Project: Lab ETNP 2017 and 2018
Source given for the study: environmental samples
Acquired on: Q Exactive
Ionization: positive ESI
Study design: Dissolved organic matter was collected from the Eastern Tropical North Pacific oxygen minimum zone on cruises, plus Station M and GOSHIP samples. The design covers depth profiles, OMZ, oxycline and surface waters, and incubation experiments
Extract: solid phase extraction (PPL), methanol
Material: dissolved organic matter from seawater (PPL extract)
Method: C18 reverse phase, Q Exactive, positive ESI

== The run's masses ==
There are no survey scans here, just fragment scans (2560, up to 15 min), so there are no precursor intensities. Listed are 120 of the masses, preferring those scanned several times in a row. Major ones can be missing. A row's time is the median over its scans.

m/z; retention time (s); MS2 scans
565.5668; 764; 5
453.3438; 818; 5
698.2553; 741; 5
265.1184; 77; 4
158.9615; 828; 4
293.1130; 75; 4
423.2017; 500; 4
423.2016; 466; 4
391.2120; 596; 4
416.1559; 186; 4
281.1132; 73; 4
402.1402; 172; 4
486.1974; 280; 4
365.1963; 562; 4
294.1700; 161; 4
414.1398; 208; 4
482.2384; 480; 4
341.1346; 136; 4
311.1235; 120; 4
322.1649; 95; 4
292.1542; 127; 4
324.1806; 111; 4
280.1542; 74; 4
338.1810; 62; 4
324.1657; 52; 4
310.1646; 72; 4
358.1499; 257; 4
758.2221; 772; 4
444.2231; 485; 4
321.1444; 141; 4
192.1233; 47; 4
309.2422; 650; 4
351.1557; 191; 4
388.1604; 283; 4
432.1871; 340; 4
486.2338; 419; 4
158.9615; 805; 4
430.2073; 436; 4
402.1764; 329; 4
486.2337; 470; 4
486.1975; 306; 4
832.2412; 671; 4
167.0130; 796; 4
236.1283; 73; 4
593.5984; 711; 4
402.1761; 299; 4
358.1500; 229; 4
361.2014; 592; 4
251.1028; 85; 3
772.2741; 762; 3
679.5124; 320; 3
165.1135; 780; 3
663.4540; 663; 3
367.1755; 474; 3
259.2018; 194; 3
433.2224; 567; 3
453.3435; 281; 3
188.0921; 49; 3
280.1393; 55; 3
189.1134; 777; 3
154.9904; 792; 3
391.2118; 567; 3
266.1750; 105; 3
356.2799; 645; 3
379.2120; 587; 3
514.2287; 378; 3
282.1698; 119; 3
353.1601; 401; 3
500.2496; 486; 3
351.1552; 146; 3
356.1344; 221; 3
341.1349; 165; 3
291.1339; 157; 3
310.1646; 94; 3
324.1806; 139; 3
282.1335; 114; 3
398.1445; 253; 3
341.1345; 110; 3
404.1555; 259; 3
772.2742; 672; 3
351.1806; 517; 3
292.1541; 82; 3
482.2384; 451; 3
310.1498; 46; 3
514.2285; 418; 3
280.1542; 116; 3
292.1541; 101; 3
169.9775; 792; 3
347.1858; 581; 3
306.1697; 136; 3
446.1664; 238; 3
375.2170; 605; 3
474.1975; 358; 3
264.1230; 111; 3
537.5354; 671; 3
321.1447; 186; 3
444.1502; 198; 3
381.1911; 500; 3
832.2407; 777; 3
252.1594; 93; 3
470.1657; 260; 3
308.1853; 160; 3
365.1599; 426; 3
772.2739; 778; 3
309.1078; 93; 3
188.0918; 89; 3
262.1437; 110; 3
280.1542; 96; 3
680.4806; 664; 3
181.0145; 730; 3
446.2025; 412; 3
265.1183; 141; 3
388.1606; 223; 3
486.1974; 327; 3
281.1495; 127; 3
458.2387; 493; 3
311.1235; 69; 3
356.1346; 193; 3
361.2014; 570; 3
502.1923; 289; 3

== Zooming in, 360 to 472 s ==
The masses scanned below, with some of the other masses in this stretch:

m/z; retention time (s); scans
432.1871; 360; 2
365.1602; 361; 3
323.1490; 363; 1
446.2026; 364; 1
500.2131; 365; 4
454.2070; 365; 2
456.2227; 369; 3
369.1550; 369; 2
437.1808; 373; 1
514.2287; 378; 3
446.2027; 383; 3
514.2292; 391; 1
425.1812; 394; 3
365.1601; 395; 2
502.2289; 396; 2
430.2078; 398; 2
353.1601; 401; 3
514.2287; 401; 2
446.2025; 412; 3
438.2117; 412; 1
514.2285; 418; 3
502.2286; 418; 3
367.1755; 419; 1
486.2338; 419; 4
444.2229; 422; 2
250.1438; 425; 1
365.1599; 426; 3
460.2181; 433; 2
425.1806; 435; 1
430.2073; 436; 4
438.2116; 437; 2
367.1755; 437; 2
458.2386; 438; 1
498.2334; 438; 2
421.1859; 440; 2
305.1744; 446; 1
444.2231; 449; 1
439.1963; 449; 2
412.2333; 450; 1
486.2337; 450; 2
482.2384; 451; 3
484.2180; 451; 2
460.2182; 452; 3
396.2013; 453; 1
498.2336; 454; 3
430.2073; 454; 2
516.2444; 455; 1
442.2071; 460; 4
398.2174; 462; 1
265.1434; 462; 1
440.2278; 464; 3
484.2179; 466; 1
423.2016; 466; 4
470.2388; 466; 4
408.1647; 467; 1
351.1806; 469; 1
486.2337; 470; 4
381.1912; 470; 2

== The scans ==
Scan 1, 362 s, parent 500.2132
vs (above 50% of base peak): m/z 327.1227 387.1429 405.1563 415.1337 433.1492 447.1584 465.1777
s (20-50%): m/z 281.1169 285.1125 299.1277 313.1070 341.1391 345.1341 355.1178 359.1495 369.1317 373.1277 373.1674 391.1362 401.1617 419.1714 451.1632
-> The ion is C23H34NO11+.

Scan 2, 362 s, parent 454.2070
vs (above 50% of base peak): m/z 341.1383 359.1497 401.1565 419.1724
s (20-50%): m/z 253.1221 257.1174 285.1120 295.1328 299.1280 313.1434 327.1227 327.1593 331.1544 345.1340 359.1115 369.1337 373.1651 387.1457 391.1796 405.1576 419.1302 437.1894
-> Ion C22H32NO9+, likely [M+NH4]+ of C22H28O9; structure open. (p = 0.98).
Peak formulas, by exact mass: m/z 373.1651 C21H25O6+; m/z 369.1337 C21H21O6+; m/z 359.1497 C20H23O6+; m/z 359.1115 C19H19O7+; m/z 345.1340 C19H21O6+; m/z 341.1383 C20H21O5+; m/z 331.1544 C19H23O5+; m/z 327.1593 C20H23O4+; m/z 327.1227 C19H19O5+; m/z 313.1434 C19H21O4+; m/z 295.1328 C19H19O3+; m/z 257.1174 C16H17O3+

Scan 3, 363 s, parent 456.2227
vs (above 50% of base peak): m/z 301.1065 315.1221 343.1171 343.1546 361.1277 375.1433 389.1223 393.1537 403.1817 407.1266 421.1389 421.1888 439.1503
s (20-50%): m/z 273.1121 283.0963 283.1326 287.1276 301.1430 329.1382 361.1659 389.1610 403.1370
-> Ion C22H34NO9+, likely [M+NH4]+ of C22H30O9; structure open.

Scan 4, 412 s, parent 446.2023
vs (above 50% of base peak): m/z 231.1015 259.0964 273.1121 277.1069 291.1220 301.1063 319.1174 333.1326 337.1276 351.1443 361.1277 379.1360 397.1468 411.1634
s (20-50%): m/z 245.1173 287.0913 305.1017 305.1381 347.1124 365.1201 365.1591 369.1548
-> Ion C20H32NO10+, likely [M+NH4]+ of C20H28O10; structure open. (p = 0.97).
Peak formulas, by exact mass: m/z 411.1634 C20H27O9+; m/z 369.1548 C18H25O8+; m/z 365.1591 C19H25O7+; m/z 361.1277 C19H21O7+; m/z 351.1443 C18H23O7+; m/z 347.1124 C18H19O7+; m/z 337.1276 C17H21O7+; m/z 333.1326 C18H21O6+; m/z 319.1174 C17H19O6+; m/z 305.1381 C17H21O5+; m/z 301.1063 C17H17O5+; m/z 245.1173 C15H17O3+; m/z 231.1015 C14H15O3+

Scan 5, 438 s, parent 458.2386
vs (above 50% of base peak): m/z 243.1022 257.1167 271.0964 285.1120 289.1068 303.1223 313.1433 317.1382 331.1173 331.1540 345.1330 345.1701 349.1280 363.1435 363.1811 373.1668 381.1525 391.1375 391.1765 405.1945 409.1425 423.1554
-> Ion C22H36NO9+, likely [M+NH4]+ of C22H32O9; structure open. Much of the strong signal is not assigned to this ion.

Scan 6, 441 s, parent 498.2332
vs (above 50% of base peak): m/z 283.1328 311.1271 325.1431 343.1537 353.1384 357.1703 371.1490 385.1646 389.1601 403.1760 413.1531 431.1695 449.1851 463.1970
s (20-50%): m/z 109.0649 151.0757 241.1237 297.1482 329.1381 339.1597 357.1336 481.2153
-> Ion C24H36NO10+, likely [M+NH4]+ of C24H32O10; structure open. (p = 0.97).
Peak formulas, by exact mass: m/z 463.1970 C24H31O9+; m/z 431.1695 C23H27O8+; m/z 403.1760 C22H27O7+; m/z 389.1601 C21H25O7+; m/z 385.1646 C22H25O6+; m/z 371.1490 C21H23O6+; m/z 357.1703 C21H25O5+; m/z 353.1384 C21H21O5+; m/z 339.1597 C21H23O4+; m/z 151.0757 C9H11O2+; m/z 109.0649 C7H9O+

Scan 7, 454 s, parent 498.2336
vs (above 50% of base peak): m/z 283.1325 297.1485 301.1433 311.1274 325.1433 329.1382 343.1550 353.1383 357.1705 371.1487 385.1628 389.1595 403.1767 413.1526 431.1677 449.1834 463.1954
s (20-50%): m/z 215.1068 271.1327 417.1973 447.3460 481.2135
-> The ion is C24H36NO10+.

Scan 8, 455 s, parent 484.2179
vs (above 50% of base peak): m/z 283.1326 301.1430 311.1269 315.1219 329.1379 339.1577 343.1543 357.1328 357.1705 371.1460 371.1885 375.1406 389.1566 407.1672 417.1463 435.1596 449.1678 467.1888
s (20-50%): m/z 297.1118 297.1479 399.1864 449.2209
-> Ion C23H34NO10+, likely [M+NH4]+ of C23H30O10; structure open.

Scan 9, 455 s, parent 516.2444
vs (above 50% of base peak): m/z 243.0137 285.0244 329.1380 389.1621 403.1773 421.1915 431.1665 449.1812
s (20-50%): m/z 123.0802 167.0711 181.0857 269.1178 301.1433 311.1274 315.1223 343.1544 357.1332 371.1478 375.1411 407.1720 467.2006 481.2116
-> The ion is C24H38NO11+. This ion alone may not settle the call. (p = 0.92).
Peak formulas, by exact mass: m/z 449.1812 C23H29O9+; m/z 371.1478 C21H23O6+; m/z 285.0244 C11H9O9+; m/z 269.1178 C17H17O3+; m/z 243.0137 C9H7O8+; m/z 181.0857 C10H13O3+; m/z 167.0711 C9H11O3+; m/z 123.0802 C8H11O+

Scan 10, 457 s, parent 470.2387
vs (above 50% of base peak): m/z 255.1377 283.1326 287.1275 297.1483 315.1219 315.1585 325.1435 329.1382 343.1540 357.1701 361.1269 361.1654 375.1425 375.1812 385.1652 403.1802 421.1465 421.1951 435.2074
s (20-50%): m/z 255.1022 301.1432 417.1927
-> The ion is C23H36NO9+.

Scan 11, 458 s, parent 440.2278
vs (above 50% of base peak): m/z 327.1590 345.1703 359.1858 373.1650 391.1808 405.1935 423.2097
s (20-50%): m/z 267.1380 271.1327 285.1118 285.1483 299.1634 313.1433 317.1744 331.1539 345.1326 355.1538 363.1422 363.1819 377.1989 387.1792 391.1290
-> Ion C22H34NO8+, likely [M+NH4]+ of C22H30O8; structure open. (p = 0.96).
Peak formulas, by exact mass: m/z 387.1792 C22H27O6+; m/z 373.1650 C21H25O6+; m/z 359.1858 C21H27O5+; m/z 355.1538 C21H23O5+; m/z 345.1703 C20H25O5+; m/z 345.1326 C19H21O6+; m/z 331.1539 C19H23O5+; m/z 327.1590 C20H23O4+; m/z 317.1744 C19H25O4+; m/z 313.1433 C19H21O4+; m/z 299.1634 C19H23O3+

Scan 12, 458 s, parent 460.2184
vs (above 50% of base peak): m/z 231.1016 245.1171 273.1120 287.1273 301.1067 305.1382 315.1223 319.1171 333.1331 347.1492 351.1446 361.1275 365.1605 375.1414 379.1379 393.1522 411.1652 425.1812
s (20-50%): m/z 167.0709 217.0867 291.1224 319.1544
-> Ion C21H34NO10+, likely [M+NH4]+ of C21H30O10; structure open. (p = 0.88).
Peak formulas, by exact mass: m/z 425.1812 C21H29O9+; m/z 411.1652 C20H27O9+; m/z 379.1379 C19H23O8+; m/z 365.1605 C19H25O7+; m/z 361.1275 C19H21O7+; m/z 351.1446 C18H23O7+; m/z 347.1492 C19H23O6+; m/z 333.1331 C18H21O6+; m/z 319.1544 C18H23O5+; m/z 315.1223 C18H19O5+; m/z 245.1171 C15H17O3+; m/z 231.1016 C14H15O3+; m/z 217.0867 C13H13O3+; m/z 167.0709 C9H11O3+

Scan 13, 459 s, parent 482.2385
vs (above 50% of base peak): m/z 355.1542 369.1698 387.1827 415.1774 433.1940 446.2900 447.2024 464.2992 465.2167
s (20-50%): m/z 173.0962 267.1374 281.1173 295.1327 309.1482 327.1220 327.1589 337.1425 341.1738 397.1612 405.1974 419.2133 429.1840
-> The ion is C24H36NO9+.

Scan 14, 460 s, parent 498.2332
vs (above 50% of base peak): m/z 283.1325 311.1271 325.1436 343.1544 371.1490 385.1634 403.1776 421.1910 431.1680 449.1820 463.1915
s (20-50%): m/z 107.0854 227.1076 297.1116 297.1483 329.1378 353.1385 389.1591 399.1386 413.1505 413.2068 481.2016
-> Tentative composition C24H36NO10+. (p = 0.89).
Peak formulas, by exact mass: m/z 449.1820 C23H29O9+; m/z 389.1591 C21H25O7+; m/z 385.1634 C22H25O6+; m/z 371.1490 C21H23O6+; m/z 353.1385 C21H21O5+; m/z 227.1076 C15H15O2+; m/z 107.0854 C8H11+

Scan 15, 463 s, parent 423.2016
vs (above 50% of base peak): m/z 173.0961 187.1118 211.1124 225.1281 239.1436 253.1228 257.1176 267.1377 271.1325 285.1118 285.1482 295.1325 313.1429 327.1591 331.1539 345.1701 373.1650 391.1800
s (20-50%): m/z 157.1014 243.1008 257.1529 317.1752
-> Ion C22H31O8+, likely [M+H]+ of C22H30O8; structure open. (p = 0.88).
Peak formulas, by exact mass: m/z 373.1650 C21H25O6+; m/z 345.1701 C20H25O5+; m/z 331.1539 C19H23O5+; m/z 327.1591 C20H23O4+; m/z 317.1752 C19H25O4+; m/z 313.1429 C19H21O4+; m/z 295.1325 C19H19O3+; m/z 285.1482 C18H21O3+; m/z 271.1325 C17H19O3+; m/z 257.1529 C17H21O2+; m/z 257.1176 C16H17O3+; m/z 243.1008 C15H15O3+; m/z 239.1436 C17H19O+; m/z 225.1281 C16H17O+; m/z 211.1124 C15H15O+; m/z 187.1118 C13H15O+; m/z 173.0961 C12H13O+; m/z 157.1014 C12H13+

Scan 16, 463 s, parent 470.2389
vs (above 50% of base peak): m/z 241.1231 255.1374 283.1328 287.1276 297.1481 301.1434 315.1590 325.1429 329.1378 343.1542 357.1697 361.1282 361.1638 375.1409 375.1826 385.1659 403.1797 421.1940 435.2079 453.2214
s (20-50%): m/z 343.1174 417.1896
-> The ion is C23H36NO9+.

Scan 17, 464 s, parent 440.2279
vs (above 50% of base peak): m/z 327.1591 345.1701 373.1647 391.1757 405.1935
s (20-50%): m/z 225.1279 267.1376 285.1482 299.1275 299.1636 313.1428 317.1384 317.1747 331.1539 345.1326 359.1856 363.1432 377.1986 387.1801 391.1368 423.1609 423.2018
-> Ion C22H34NO8+, likely [M+NH4]+ of C22H30O8; structure open. (p = 0.98).
Peak formulas, by exact mass: m/z 423.2018 C22H31O8+; m/z 391.1757 C21H27O7+; m/z 387.1801 C22H27O6+; m/z 373.1647 C21H25O6+; m/z 363.1432 C19H23O7+; m/z 359.1856 C21H27O5+; m/z 345.1701 C20H25O5+; m/z 345.1326 C19H21O6+; m/z 331.1539 C19H23O5+; m/z 327.1591 C20H23O4+; m/z 317.1747 C19H25O4+; m/z 313.1428 C19H21O4+; m/z 299.1636 C19H23O3+; m/z 225.1279 C16H17O+

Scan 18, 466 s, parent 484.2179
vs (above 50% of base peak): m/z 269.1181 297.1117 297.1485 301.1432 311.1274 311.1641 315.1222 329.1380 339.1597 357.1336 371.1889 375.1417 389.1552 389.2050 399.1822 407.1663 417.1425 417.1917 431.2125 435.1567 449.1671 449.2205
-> The ion is C23H34NO10+. A better scan would help confirm this.

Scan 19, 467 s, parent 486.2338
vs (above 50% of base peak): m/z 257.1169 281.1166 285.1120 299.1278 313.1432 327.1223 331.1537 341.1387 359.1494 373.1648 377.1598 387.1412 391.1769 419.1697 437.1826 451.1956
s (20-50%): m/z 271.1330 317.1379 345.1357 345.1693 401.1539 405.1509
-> The ion is C23H36NO10+.

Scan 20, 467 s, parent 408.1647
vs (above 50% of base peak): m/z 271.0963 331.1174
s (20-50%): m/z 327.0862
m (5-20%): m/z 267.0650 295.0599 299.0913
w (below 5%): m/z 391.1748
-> Ion C20H26NO8+, likely [M+NH4]+ of C20H22O8; structure open. (p = 0.96).
Peak formulas, by exact mass: m/z 331.1174 C18H19O6+; m/z 327.0862 C18H15O6+; m/z 299.0913 C17H15O5+; m/z 295.0599 C17H11O5+; m/z 271.0963 C16H15O4+

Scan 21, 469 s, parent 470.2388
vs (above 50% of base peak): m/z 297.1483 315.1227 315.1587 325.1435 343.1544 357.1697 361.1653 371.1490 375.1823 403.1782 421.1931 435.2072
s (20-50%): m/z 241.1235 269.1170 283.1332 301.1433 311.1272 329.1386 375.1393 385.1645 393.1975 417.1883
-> Ion C23H36NO9+, likely [M+NH4]+ of C23H32O9; structure open.

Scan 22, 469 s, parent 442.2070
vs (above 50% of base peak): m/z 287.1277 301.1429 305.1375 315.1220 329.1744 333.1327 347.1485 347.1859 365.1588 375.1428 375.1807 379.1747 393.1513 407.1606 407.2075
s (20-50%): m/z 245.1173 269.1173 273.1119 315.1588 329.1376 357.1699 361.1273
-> Ion C21H32NO9+, likely [M+NH4]+ of C21H28O9; structure open. (p = 0.99).
Peak formulas, by exact mass: m/z 379.1747 C20H27O7+; m/z 375.1428 C20H23O7+; m/z 365.1588 C19H25O7+; m/z 361.1273 C19H21O7+; m/z 347.1859 C20H27O5+; m/z 347.1485 C19H23O6+; m/z 333.1327 C18H21O6+; m/z 329.1744 C20H25O4+; m/z 329.1376 C19H21O5+; m/z 315.1588 C19H23O4+; m/z 315.1220 C18H19O5+; m/z 305.1375 C17H21O5+; m/z 301.1429 C18H21O4+; m/z 245.1173 C15H17O3+

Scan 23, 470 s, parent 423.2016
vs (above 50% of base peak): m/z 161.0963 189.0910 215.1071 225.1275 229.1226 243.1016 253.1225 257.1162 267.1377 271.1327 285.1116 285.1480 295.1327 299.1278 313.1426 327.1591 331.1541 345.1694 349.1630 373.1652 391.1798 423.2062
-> Ion C22H31O8+, likely [M+H]+ of C22H30O8; structure open. (p = 0.87).
Peak formulas, by exact mass: m/z 423.2062 C22H31O8+ precursor; m/z 373.1652 C21H25O6+; m/z 345.1694 C20H25O5+; m/z 331.1541 C19H23O5+; m/z 327.1591 C20H23O4+; m/z 313.1426 C19H21O4+; m/z 295.1327 C19H19O3+; m/z 285.1480 C18H21O3+; m/z 271.1327 C17H19O3+; m/z 257.1162 C16H17O3+; m/z 243.1016 C15H15O3+; m/z 229.1226 C15H17O2+; m/z 225.1275 C16H17O+; m/z 215.1071 C14H15O2+; m/z 189.0910 C12H13O2+; m/z 161.0963 C11H13O+

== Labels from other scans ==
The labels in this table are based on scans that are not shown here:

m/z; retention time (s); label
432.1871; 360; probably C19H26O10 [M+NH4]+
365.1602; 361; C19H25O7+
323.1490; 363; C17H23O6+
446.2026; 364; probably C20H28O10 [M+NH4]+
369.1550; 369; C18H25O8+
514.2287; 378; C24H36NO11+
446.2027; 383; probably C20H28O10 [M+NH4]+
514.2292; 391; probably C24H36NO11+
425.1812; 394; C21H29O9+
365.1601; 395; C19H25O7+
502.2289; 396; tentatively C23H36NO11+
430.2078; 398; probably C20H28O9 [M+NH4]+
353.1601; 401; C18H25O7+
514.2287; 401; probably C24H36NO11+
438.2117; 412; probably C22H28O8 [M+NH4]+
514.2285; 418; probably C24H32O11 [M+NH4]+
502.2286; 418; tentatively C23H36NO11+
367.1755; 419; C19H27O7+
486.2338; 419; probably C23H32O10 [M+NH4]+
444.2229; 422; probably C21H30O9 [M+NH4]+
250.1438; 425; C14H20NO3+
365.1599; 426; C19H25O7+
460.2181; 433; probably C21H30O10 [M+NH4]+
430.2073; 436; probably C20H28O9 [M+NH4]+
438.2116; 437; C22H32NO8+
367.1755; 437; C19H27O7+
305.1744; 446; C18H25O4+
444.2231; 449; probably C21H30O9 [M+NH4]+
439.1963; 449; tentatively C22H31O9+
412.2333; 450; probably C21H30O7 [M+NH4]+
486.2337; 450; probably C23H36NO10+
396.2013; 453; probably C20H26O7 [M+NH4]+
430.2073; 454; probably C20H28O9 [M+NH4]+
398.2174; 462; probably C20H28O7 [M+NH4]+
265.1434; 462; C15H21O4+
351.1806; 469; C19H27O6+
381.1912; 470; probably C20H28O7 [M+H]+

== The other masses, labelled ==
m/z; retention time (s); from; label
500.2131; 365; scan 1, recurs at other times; probably C23H34NO11+ (perhaps background, or a peak's tail)
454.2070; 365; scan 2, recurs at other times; probably C22H28O9 [M+NH4]+ (perhaps background, or a peak's tail)
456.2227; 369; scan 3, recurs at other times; probably C22H30O9 [M+NH4]+ (perhaps background, or a peak's tail)
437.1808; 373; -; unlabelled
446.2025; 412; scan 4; probably C20H28O10 [M+NH4]+
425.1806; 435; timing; probably [M+H-H2O]+ of the molecule that gives 460.2181 (C21H30O10)
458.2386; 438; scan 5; probably C22H32O9 [M+NH4]+ (the spectrum may be mixed)
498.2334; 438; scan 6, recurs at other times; probably C24H32O10 [M+NH4]+ (perhaps background, or a peak's tail)
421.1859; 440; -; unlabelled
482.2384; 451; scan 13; probably C24H36NO9+
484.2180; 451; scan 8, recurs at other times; probably C23H30O10 [M+NH4]+ (perhaps background, or a peak's tail)
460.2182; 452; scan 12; probably C21H30O10 [M+NH4]+
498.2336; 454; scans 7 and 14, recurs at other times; probably C24H36NO10+ (perhaps background, or a peak's tail)
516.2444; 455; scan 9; probably C24H38NO11+
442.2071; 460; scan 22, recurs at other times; probably C21H28O9 [M+NH4]+ (perhaps background, or a peak's tail)
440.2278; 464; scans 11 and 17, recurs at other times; probably C22H30O8 [M+NH4]+ (perhaps background, or a peak's tail)
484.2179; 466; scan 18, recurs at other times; probably C23H34NO10+ (perhaps background, or a peak's tail)
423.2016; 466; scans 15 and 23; probably C22H30O8 [M+H]+
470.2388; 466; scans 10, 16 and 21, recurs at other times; probably C23H32O9 [M+NH4]+ (perhaps background, or a peak's tail)
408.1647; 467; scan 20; probably C20H22O8 [M+NH4]+
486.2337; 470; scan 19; probably C23H36NO10+

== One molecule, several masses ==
- At 433 s, 2 masses probably come from one molecule, C21H30O10: 460.2181 [M+NH4]+ and 425.1806 [M+H-H2O]+.